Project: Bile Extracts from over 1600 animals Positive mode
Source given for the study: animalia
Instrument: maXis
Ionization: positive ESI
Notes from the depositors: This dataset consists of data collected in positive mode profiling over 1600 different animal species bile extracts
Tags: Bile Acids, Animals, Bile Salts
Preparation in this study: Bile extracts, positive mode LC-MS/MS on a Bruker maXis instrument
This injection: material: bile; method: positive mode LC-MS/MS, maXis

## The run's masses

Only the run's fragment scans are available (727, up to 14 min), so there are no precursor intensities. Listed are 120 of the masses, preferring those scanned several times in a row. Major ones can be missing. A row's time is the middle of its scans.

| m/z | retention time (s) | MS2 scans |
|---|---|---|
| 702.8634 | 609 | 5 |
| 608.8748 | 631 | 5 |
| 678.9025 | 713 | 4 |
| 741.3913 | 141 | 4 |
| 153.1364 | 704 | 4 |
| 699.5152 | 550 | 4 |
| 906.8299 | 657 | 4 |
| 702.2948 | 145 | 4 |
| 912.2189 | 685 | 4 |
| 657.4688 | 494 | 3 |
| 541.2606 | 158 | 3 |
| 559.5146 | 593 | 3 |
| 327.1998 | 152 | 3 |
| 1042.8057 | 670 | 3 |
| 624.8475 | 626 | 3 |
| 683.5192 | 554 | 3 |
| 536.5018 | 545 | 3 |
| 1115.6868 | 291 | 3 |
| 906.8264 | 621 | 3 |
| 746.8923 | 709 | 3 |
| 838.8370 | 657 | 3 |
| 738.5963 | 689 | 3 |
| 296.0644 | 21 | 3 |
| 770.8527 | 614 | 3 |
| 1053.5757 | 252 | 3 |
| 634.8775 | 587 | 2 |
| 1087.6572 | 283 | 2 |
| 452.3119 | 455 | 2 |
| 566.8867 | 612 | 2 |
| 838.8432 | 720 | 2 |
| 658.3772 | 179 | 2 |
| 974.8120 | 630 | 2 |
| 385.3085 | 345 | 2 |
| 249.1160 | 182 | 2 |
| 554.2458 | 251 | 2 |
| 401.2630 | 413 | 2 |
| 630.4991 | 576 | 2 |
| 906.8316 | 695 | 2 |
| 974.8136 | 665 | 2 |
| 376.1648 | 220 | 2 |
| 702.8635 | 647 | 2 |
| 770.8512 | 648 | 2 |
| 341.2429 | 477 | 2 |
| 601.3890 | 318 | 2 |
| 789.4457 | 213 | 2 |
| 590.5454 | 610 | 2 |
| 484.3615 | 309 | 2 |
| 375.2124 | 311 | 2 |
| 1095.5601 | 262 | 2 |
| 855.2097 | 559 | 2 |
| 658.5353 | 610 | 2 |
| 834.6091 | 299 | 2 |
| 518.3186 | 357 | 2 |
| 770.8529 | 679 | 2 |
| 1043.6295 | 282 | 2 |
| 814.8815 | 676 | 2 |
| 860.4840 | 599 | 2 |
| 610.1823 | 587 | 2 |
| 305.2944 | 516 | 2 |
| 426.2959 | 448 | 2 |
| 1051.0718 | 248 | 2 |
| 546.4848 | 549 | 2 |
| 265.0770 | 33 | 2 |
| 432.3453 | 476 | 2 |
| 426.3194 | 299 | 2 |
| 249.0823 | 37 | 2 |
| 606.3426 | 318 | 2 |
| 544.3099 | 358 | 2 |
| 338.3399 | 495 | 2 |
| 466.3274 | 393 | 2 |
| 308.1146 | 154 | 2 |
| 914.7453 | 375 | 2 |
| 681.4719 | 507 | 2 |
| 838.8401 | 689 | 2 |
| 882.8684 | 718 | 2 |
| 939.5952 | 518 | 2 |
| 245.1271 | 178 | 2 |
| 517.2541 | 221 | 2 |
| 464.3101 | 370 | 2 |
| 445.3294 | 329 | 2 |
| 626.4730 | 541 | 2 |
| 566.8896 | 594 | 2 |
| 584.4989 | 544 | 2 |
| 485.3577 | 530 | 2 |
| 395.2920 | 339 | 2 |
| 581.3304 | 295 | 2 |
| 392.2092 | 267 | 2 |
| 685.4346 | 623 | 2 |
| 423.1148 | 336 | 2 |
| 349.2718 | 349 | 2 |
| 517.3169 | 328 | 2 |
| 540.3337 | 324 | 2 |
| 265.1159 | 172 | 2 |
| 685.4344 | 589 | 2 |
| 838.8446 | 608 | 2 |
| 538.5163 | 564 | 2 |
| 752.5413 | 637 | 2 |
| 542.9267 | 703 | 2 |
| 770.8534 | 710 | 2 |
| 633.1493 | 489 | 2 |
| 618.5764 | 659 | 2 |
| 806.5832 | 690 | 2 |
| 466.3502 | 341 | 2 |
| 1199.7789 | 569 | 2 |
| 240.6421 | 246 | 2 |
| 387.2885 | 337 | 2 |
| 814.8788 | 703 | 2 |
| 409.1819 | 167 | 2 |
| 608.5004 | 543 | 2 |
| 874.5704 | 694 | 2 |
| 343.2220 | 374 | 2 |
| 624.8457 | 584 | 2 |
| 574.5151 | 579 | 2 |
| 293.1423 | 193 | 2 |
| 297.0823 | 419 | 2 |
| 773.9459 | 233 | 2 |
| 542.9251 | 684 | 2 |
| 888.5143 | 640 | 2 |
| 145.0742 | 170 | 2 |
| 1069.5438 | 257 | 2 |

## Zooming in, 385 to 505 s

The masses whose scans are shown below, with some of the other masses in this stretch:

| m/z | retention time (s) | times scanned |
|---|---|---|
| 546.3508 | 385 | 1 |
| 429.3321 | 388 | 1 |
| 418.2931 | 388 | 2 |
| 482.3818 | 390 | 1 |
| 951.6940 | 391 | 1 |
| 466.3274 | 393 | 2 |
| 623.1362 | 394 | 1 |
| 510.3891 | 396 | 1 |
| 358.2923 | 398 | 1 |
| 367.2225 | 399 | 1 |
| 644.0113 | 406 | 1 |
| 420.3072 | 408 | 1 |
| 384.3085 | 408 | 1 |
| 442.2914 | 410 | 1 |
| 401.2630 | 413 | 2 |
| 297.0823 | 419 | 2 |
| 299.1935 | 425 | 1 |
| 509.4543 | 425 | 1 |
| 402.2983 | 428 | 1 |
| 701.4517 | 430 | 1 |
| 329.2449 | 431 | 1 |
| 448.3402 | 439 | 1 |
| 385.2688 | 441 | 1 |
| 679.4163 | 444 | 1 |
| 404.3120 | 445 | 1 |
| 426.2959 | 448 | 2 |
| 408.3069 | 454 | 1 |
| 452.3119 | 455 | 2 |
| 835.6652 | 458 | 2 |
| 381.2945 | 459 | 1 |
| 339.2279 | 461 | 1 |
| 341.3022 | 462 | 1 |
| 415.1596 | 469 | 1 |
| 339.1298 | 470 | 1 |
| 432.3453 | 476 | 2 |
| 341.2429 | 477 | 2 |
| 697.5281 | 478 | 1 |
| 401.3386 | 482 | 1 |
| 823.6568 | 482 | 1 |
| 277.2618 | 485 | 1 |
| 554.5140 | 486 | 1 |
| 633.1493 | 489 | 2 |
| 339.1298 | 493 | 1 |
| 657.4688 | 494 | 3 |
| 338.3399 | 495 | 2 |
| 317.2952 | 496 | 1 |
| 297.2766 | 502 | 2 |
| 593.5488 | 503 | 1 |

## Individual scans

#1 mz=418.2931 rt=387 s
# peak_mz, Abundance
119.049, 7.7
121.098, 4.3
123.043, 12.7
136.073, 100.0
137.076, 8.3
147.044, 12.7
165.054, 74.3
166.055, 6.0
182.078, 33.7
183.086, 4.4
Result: Likely formula C25H39NO4 ([M+H]+, ion C25H40NO4+). Class: Carboxylic acids and derivatives.
Peaks:
  182.078 C9H12NO3+
  165.054 C9H9O3+
  147.044 C9H7O2+
  136.073 C8H10NO+
  123.043 C7H7O2+
  119.049 C8H7O+

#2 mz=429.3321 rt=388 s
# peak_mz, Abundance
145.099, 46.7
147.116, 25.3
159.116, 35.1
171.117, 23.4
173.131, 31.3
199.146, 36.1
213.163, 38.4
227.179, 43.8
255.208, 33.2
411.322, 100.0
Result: [M+H-2H2O]+ of C28H48O5; a weak lead is CC(CCCC(C)C1CCC2C3C(O)CC4CC(O)CCC4(C)C3CC(O)C12C)CC(=O)O or something close to it. Class: Steroids and steroid derivatives.
Peaks:
  411.322 C28H43O2+ loss of H2O
  255.208 C19H27+
  227.179 C17H23+
  213.163 C16H21+
  199.146 C15H19+
  173.131 C13H17+
  171.117 C13H15+
  159.116 C12H15+
  147.116 C11H15+
  145.099 C11H13+

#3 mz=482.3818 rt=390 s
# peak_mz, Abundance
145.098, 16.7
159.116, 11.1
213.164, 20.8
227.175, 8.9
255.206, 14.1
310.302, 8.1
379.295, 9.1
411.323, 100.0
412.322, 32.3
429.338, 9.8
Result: Elutes with scan 2, and together they fit one molecule, C28H48O5, as [M+H-2H2O]+ there and [M+NH4]+ here. The ion is then C28H52NO5+.
Peaks:
  412.322 C27H42NO2+
  411.323 C28H43O2+
  379.295 C27H39O+
  213.164 C16H21+
  159.116 C12H15+

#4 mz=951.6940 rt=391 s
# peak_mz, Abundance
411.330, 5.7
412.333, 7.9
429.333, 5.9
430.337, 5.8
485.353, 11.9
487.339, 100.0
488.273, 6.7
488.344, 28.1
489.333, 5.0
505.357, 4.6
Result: Ion formula probably C56H96NaO10+. This ion alone may not settle the call.
Peaks:
  505.357 C32H50NaO3+
  485.353 C29H50NaO4+

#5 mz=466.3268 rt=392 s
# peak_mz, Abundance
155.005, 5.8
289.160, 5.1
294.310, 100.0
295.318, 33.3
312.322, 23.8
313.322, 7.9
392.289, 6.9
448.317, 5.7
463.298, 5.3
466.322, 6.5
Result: Likely formula C23H48NO6P ([M+H]+, ion C23H49NO6P+). Class: Glycerophospholipids.
Peaks:
  466.322 precursor
  448.317 C23H47NO5P+ loss of H2O
  392.289 C20H43NO4P+ loss of C3H6O2
  312.322 C20H42NO+
  294.310 C20H40N+
Candidates for C23H48NO6P [M+H]+, with the chance of each:
  CCCCCCCCC=CCCCCCCCCNCCOP(=O)(O)OCC(O)CO (in silico): 0.09
  none of these: 0.91

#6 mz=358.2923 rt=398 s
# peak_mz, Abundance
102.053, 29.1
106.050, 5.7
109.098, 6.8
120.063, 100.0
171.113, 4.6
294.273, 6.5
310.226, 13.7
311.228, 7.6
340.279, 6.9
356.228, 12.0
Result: Ion formula probably C20H40NO4+. A better scan would help confirm this.
Peaks:
  340.279 C20H38NO3+ loss of H2O
  120.063 C4H10NO3+
  106.050 C3H8NO3+

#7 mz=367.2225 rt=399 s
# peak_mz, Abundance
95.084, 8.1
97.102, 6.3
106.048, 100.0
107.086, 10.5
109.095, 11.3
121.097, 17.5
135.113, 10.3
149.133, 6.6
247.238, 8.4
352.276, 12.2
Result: Small ions: 149.133 C11H17+, 107.086 C8H11+, 106.048 C3H8NO3+, 97.102 C7H13+.

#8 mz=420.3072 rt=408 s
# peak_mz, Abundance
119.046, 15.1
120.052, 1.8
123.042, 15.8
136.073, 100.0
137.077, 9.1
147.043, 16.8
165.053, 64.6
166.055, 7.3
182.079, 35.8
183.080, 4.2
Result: Tyr-C16:0, C25H41NO4, [M+H]+, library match (level 2). SMILES O=C(CCCCCCCCCCCCCCC)NC(Cc1ccc(O)cc1)C(=O)O Chain isomers are possible. Class: Organic acids and derivatives / Carboxylic acids and derivatives.
Peaks:
  182.079 C9H12NO3+
  165.053 C9H9O3+
  147.043 C9H7O2+

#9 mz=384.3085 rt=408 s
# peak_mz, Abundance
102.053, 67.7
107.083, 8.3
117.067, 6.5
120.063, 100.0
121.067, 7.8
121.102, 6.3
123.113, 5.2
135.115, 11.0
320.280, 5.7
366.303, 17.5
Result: Small ions: 121.102 C9H13+, 120.063 C4H10NO3+.

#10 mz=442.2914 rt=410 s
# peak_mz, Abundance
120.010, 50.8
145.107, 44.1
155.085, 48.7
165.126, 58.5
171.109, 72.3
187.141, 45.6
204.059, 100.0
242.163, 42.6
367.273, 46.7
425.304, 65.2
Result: Elutes with scan 8, and the two masses fit one molecule, C25H41NO4, as [M+H]+ there and [M+Na]+ here. That would make the ion C25H41NNaO4+.

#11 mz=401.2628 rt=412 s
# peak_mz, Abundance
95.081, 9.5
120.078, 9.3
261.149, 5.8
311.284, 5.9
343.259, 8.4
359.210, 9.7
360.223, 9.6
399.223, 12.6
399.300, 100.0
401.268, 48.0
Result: Ion formula probably C25H37O4+. A better scan would help confirm this. Much of the strong signal is not assigned to this ion.

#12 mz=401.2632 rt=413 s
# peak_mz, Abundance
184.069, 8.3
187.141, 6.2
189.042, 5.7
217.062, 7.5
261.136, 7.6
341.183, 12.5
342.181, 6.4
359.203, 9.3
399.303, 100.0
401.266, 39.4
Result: Ion formula probably C23H38NaO4+. A better scan would help confirm this. Much of the strong signal is not assigned to this ion.

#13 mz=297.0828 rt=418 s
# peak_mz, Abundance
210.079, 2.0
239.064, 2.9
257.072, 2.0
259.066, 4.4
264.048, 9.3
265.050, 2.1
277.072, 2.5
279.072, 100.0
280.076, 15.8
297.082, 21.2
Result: [M+H]+, C14H11F3N2O2, Cc1c(Nc2ncccc2C(=O)O)cccc1C(F)(F)F, Flunixin [level 2]. Class: Benzene and substituted derivatives.
Peaks:
  297.082 precursor
  279.072 C14H10F3N2O+ loss of H2O
  239.064 C13H10F3O+ loss of CH2N2O

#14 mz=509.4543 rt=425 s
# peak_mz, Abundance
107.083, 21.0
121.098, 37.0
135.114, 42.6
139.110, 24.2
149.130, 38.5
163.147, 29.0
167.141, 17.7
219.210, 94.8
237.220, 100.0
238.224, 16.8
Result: Ion formula C32H61O4+; adduct and structure open. Class: Fatty Acyls.
Peaks:
  237.220 C16H29O+
  219.210 C16H27+
  167.141 C11H19O+
  163.147 C12H19+
  149.130 C11H17+
  139.110 C9H15O+
  107.083 C8H11+

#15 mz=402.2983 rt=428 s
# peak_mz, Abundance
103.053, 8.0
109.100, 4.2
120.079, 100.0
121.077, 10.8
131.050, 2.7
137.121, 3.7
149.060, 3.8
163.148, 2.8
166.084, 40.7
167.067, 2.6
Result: A weak lead: FA 16:1 amide of phenylalanine, C25H39NO3, [M+H]+.
Peaks:
  166.084 C9H12NO2+
  120.079 C8H10N+
  109.100 C8H13+
  103.053 C8H7+

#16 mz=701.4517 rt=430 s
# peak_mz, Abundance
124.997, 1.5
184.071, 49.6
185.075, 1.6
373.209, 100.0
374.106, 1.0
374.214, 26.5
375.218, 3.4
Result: A weak lead: PC 27:1;O, C35H68NO9P, [M+Na]+. The selected precursor is its M+1 isotope peak.

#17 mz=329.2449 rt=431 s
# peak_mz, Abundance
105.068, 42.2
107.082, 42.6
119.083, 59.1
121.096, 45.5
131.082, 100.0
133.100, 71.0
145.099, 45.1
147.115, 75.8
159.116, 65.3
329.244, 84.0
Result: Ion formula C22H33O2+; adduct and structure open.

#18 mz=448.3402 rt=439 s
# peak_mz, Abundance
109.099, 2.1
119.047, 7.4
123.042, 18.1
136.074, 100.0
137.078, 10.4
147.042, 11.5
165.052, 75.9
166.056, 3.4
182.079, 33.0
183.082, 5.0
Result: C27H45NO4, [M+H]+, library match (level 2). SMILES CCCCCCCCCCCCCCCCCC(=O)NC(Cc1ccc(O)cc1)C(=O)O Chain isomers are possible.
Peaks:
  182.079 C9H12NO3+
  165.052 C9H9O3+
  147.042 C9H7O2+
  136.074 C8H10NO+
  123.042 C7H7O2+

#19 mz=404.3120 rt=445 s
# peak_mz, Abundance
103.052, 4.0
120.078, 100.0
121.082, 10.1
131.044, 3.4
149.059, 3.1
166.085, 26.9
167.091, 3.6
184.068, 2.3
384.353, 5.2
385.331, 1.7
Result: C25H41NO3, seen as [M+H]+. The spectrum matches Phe-C16:0, CCCCCCCCCCCCCCCC(=O)NC(Cc1ccccc1)C(=O)O (MSI level 2). Alternative with the same formula: FA 16:0 amide of phenylalanine.
Peaks:
  166.085 C9H12NO2+
  149.059 C9H9O2+

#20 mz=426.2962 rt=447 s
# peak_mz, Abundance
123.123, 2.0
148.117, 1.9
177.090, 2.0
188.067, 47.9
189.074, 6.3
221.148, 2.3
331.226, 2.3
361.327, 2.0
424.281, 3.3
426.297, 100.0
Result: Elutes with scan 19, and together they fit one molecule, C25H41NO3, as [M+H]+ there and [M+Na]+ here. Likely Phe-C16:0, CCCCCCCCCCCCCCCC(=O)NC(Cc1ccccc1)C(=O)O or a close isomer (C25H41NO3, [M+Na]+). Class: Carboxylic acids and derivatives. This ion alone may not settle the call.
Peaks:
  426.297 precursor
  331.226 C21H31O3+ loss of C4H10NNa
  221.148 C12H22NaO2+
  188.067 C9H11NNaO2+
  177.090 C11H13O2+

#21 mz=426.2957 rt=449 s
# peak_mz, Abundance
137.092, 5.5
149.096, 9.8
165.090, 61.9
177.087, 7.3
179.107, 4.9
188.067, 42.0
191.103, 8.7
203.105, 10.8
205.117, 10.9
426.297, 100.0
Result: Appears at about the same time as scan 19, and together they fit one molecule, C25H41NO3, as [M+H]+ there and [M+Na]+ here. [M+Na]+ of C25H41NO3; a weak lead is Phe-C16:0, CCCCCCCCCCCCCCCC(=O)NC(Cc1ccccc1)C(=O)O or something close to it. This ion alone may not settle the call.
Peaks:
  426.297 precursor
  205.117 C11H18NaO2+
  203.105 C13H15O2+
  191.103 C10H16NaO2+
  179.107 C11H15O2+
  177.087 C9H14NaO2+
  165.090 C10H13O2+
  137.092 C7H14NaO+

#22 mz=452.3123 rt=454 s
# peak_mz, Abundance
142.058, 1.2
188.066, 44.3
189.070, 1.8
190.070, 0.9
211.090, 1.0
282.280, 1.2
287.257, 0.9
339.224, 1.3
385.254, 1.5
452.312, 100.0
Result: Likely formula C27H43NO3 ([M+Na]+, ion C27H43NNaO3+). Class: Carboxylic acids and derivatives. This ion alone may not settle the call.
Peaks:
  452.312 precursor
  188.066 C9H11NNaO2+

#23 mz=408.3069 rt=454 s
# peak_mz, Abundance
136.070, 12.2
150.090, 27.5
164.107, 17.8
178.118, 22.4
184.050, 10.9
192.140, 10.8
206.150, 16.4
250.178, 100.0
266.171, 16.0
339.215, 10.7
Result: Ion formula probably C24H42NO4+. A better scan would help confirm this.
Peaks:
  266.171 C15H24NO3+
  250.178 C15H24NO2+
  206.150 C13H20NO+
  164.107 C10H14NO+
  150.090 C9H12NO+

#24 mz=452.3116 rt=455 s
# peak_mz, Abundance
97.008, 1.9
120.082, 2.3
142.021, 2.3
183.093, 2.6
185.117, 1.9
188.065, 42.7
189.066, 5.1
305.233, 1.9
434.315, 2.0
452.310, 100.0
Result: Likely formula C27H43NO3 ([M+Na]+, ion C27H43NNaO3+). Class: Carboxylic acids and derivatives. This ion alone may not settle the call.
Peaks:
  452.310 precursor
  188.065 C9H11NNaO2+
  185.117 C10H17O3+

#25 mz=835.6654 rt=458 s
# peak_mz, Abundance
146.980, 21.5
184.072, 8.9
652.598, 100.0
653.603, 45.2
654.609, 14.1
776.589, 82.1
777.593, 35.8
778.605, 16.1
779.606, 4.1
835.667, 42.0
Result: Lipid SM 42:2;O2 (C47H93N2O6P, [M+Na]+); chains and positions are not fixed.
Peaks:
  835.667 precursor
  778.605 C44H86NNaO6P+ loss of C3H7N
  776.589 C44H84NNaO6P+ loss of C3H9N

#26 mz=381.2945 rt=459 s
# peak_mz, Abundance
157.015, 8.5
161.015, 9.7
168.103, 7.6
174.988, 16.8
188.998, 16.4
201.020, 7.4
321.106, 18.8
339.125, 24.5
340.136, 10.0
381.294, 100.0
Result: Ion formula C21H42NaO4+; adduct and structure open. This ion alone may not settle the call.

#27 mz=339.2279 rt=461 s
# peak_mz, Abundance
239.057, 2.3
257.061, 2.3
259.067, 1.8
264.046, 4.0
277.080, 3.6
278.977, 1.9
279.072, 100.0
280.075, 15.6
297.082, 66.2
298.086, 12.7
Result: Ion formula probably C21H32NaO2+. This ion alone may not settle the call. Much of the strong signal is not assigned to this ion.

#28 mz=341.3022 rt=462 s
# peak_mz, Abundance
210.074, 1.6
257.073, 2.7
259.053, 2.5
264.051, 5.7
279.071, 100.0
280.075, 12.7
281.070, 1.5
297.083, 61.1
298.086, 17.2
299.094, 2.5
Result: Ion formula probably C21H41O3+. A better scan would help confirm this. Much of the strong signal is not assigned to this ion.

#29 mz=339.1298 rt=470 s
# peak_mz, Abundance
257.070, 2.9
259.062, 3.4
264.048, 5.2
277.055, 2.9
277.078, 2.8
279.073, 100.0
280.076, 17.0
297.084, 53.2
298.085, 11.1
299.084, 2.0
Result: Ion formula probably C17H18F3N2O2+.
Peaks:
  297.084 C14H12F3N2O2+ loss of C3H6
  279.073 C14H10F3N2O+ loss of C3H8O
Candidates for C17H17F3N2O2 [M+H]+, with the chance of each:
  Cc1c(Nc2ncccc2C(=O)OC(C)C)cccc1C(F)(F)F: 0.24
  none of these: 0.76

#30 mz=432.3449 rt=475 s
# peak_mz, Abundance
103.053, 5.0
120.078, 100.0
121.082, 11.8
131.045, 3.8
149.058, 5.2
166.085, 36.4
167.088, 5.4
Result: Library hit: CCCCCCCCCCCCCCCCCC(=O)NC(Cc1ccccc1)C(=O)O; C27H45NO3; [M+H]+. Branching and double-bond position are not determined by this spectrum.
Peaks:
  166.085 C9H12NO2+
  149.058 C9H9O2+
  103.053 C8H7+

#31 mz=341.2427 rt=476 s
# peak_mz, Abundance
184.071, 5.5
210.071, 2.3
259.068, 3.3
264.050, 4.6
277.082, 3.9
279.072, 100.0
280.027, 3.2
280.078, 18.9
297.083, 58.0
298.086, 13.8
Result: Ion formula C21H34NaO2+; adduct and structure open. This ion alone may not settle the call. Much of the strong signal is not assigned to this ion.

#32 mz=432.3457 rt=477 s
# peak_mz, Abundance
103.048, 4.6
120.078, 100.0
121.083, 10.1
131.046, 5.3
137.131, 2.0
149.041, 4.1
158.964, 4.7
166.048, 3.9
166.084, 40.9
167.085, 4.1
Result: [M+H]+ of C27H45NO3; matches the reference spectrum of CCCCCCCCCCCCCCCCCC(=O)NC(Cc1ccccc1)C(=O)O. Chain, branch and double-bond positions are not determined.
Peaks:
  166.084 C9H12NO2+

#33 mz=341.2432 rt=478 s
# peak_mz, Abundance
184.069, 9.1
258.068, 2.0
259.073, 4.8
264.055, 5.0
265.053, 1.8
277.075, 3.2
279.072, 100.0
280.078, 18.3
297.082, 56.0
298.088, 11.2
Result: Ion formula C21H34NaO2+; adduct and structure open. This ion alone may not settle the call. Much of the strong signal is not assigned to this ion.

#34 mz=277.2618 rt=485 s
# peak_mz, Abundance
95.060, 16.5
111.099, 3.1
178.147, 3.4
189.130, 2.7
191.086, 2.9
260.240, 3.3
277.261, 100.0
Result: Ion formula probably C18H33N2+. A better scan would help confirm this.
Peaks:
  277.261 precursor
  95.060 C5H7N2+

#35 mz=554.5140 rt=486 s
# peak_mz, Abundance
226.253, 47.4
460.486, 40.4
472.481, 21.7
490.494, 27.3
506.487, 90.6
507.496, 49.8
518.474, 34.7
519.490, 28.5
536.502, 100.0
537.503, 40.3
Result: Likely formula C34H67NO4 ([M+H]+, ion C34H68NO4+).
Peaks:
  536.502 C34H66NO3+ loss of H2O
  506.487 C33H64NO2+ loss of CH4O2
  490.494 C33H64NO+ loss of CH2O2 + H2O
  472.481 C33H62N+
  460.486 C32H62N+ loss of C2H6O4
  226.253 C15H32N+

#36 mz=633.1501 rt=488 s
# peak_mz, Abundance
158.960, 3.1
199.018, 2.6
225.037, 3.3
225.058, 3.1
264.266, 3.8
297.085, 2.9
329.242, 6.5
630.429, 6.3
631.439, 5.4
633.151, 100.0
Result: Reads as siloxane background ion. A better scan would help confirm this.

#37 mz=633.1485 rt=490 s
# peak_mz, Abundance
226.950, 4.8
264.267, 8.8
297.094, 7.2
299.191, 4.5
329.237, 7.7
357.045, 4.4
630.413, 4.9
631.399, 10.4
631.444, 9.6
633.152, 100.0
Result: Reads as siloxane background ion. A better scan would help confirm this.

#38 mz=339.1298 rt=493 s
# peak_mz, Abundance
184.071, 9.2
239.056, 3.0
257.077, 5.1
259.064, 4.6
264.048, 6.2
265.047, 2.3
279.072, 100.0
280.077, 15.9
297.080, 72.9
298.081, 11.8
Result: Ion formula probably C17H18F3N2O2+.
Peaks:
  297.080 C14H12F3N2O2+ loss of C3H6
  279.072 C14H10F3N2O+ loss of C3H8O
  259.064 C14H9F2N2O+
Candidates for C17H17F3N2O2 [M+H]+, with the chance of each:
  Cc1c(Nc2ncccc2C(=O)OC(C)C)cccc1C(F)(F)F: 0.24
  none of these: 0.76

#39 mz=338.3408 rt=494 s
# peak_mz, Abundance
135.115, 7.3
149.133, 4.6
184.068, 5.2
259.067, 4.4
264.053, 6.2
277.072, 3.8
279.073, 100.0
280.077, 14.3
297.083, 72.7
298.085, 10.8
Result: Ion formula probably C22H44NO+. A better scan would help confirm this. Much of the strong signal is not assigned to this ion.

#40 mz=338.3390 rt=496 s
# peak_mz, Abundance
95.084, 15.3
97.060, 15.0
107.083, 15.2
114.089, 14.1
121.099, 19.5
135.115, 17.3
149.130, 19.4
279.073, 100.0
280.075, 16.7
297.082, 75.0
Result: Ion formula probably C22H44NO+. Much of the strong signal is not assigned to this ion.

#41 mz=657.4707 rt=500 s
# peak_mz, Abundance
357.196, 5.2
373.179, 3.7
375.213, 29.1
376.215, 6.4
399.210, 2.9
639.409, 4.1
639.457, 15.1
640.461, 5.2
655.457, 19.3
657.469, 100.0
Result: Ion formula probably C40H65O7+.
Peaks:
  657.469 precursor
  639.457 C40H63O6+ loss of H2O
  399.210 C24H31O5+
  375.213 C22H31O5+

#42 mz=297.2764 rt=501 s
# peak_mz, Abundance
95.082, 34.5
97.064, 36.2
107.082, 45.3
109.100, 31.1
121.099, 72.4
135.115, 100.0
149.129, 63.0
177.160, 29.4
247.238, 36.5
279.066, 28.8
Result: A weak lead: FA 18:1 methyl ester, C19H36O2, [M+H]+. A better scan would help confirm this.
Peaks:
  247.238 C18H31+
  135.115 C10H15+
  121.099 C9H13+
  109.100 C8H13+
  97.064 C6H9O+

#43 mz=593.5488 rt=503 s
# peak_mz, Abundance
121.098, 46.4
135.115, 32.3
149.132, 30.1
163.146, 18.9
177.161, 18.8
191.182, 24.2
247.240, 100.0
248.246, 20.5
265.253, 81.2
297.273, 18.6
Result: Elutes with scan 42, and together they fit one molecule, C19H36O2, as [M+H]+ there and [2M+H]+ here. That would make the ion C38H73O4+.
Peaks:
  265.253 C18H33O+
  247.240 C18H31+
  177.161 C13H21+
  163.146 C12H19+
  149.132 C11H17+
  135.115 C10H15+

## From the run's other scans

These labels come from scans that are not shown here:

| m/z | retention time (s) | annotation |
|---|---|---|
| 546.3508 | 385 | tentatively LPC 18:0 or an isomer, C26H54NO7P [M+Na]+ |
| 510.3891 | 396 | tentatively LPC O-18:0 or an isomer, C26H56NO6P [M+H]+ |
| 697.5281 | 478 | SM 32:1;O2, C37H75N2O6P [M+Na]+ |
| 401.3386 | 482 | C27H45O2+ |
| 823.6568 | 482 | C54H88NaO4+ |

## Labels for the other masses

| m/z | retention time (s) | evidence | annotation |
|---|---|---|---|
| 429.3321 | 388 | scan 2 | tentatively CC(CCCC(C)C1CCC2C3C(O)CC4CC(O)CCC4(C)C3CC(O)C12C)CC(=O)O or an isomer, C28H48O5 [M+H-2H2O]+ |
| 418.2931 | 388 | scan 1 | probably C25H39NO4 [M+H]+ |
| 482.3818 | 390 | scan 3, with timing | probably [M+NH4]+ of the molecule that gives 429.3321 (C28H48O5) |
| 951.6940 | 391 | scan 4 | tentatively C56H96NaO10+ |
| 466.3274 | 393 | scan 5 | probably C23H48NO6P [M+H]+ |
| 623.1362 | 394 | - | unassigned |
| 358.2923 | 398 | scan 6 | tentatively C20H40NO4+ |
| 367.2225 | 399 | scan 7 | unassigned |
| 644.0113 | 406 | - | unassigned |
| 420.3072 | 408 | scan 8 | putatively Tyr-C16:0 or an isomer, C25H41NO4 [M+H]+ |
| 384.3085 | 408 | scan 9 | unassigned |
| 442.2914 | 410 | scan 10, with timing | probably [M+Na]+ of the molecule that gives 420.3072 (putatively Tyr-C16:0 or an isomer) |
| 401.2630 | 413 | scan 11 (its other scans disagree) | tentatively C25H37O4+ (the spectrum may be mixed) |
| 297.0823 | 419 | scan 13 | putatively Flunixin, C14H11F3N2O2 [M+H]+ |
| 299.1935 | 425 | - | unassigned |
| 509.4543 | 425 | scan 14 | C32H61O4+ |
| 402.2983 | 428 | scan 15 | tentatively FA 16:1 amide of phenylalanine, C25H39NO3 [M+H]+ |
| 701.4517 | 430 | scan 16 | perhaps an isotope peak of C35H68NNaO9P+ |
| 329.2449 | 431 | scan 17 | probably C22H33O2+ |
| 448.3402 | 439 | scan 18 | putatively CCCCCCCCCCCCCCCCCC(=O)NC(Cc1ccc(O)cc1)C(=O)O or an isomer, C27H45NO4 [M+H]+ |
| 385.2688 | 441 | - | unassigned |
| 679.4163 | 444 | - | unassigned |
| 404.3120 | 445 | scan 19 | putatively Phe-C16:0 or an isomer, C25H41NO3 [M+H]+ |
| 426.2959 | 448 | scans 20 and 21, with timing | probably [M+Na]+ of the molecule that gives 404.3120 (putatively Phe-C16:0 or an isomer) |
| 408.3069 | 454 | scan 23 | tentatively C24H42NO4+ |
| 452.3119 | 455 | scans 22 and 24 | probably C27H43NO3 [M+Na]+ |
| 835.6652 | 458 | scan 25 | SM 42:2;O2, C47H93N2O6P [M+Na]+ |
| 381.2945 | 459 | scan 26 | probably C21H42NaO4+ |
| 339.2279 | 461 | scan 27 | tentatively C21H32NaO2+ (the spectrum may be mixed) |
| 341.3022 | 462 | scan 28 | tentatively C21H41O3+ (the spectrum may be mixed) |
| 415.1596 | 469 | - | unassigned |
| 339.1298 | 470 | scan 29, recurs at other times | tentatively C17H18F3N2O2+ (perhaps background, or a peak's tail) |
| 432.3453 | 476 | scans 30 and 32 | putatively CCCCCCCCCCCCCCCCCC(=O)NC(Cc1ccccc1)C(=O)O or an isomer, C27H45NO3 [M+H]+ |
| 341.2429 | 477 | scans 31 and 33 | probably C21H34NaO2+ (the spectrum may be mixed) |
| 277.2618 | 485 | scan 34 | tentatively C18H33N2+ |
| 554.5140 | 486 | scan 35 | probably C34H67NO4 [M+H]+ |
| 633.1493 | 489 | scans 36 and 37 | probably a siloxane background ion |
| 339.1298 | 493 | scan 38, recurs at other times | tentatively C17H18F3N2O2+ (perhaps background, or a peak's tail) |
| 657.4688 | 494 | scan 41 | tentatively C40H65O7+ |
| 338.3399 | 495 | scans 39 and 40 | tentatively C22H44NO+ (the spectrum may be mixed) |
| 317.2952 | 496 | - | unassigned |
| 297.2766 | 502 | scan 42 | tentatively FA 18:1 methyl ester, C19H36O2 [M+H]+ |
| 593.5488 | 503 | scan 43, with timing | probably [2M+H]+ of the molecule that gives 297.2766 (tentatively FA 18:1 methyl ester) |

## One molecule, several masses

- At 388 s, 2 masses probably come from one molecule, tentatively CC(CCCC(C)C1CCC2C3C(O)CC4CC(O)CCC4(C)C3CC(O)C12C)CC(=O)O or an isomer (C28H48O5): 429.3321 [M+H-2H2O]+ and 482.3818 [M+NH4]+.
- At 408 s, 2 masses probably come from one molecule, putatively Tyr-C16:0 or an isomer (C25H41NO4): 420.3072 [M+H]+ and 442.2914 [M+Na]+.
- At 445 s, 2 masses probably come from one molecule, putatively Phe-C16:0 or an isomer (C25H41NO3): 404.3120 [M+H]+ and 426.2959 [M+Na]+.
- At 502 s, 2 masses probably come from one molecule, tentatively FA 18:1 methyl ester (C19H36O2): 297.2766 [M+H]+ and 593.5488 [2M+H]+.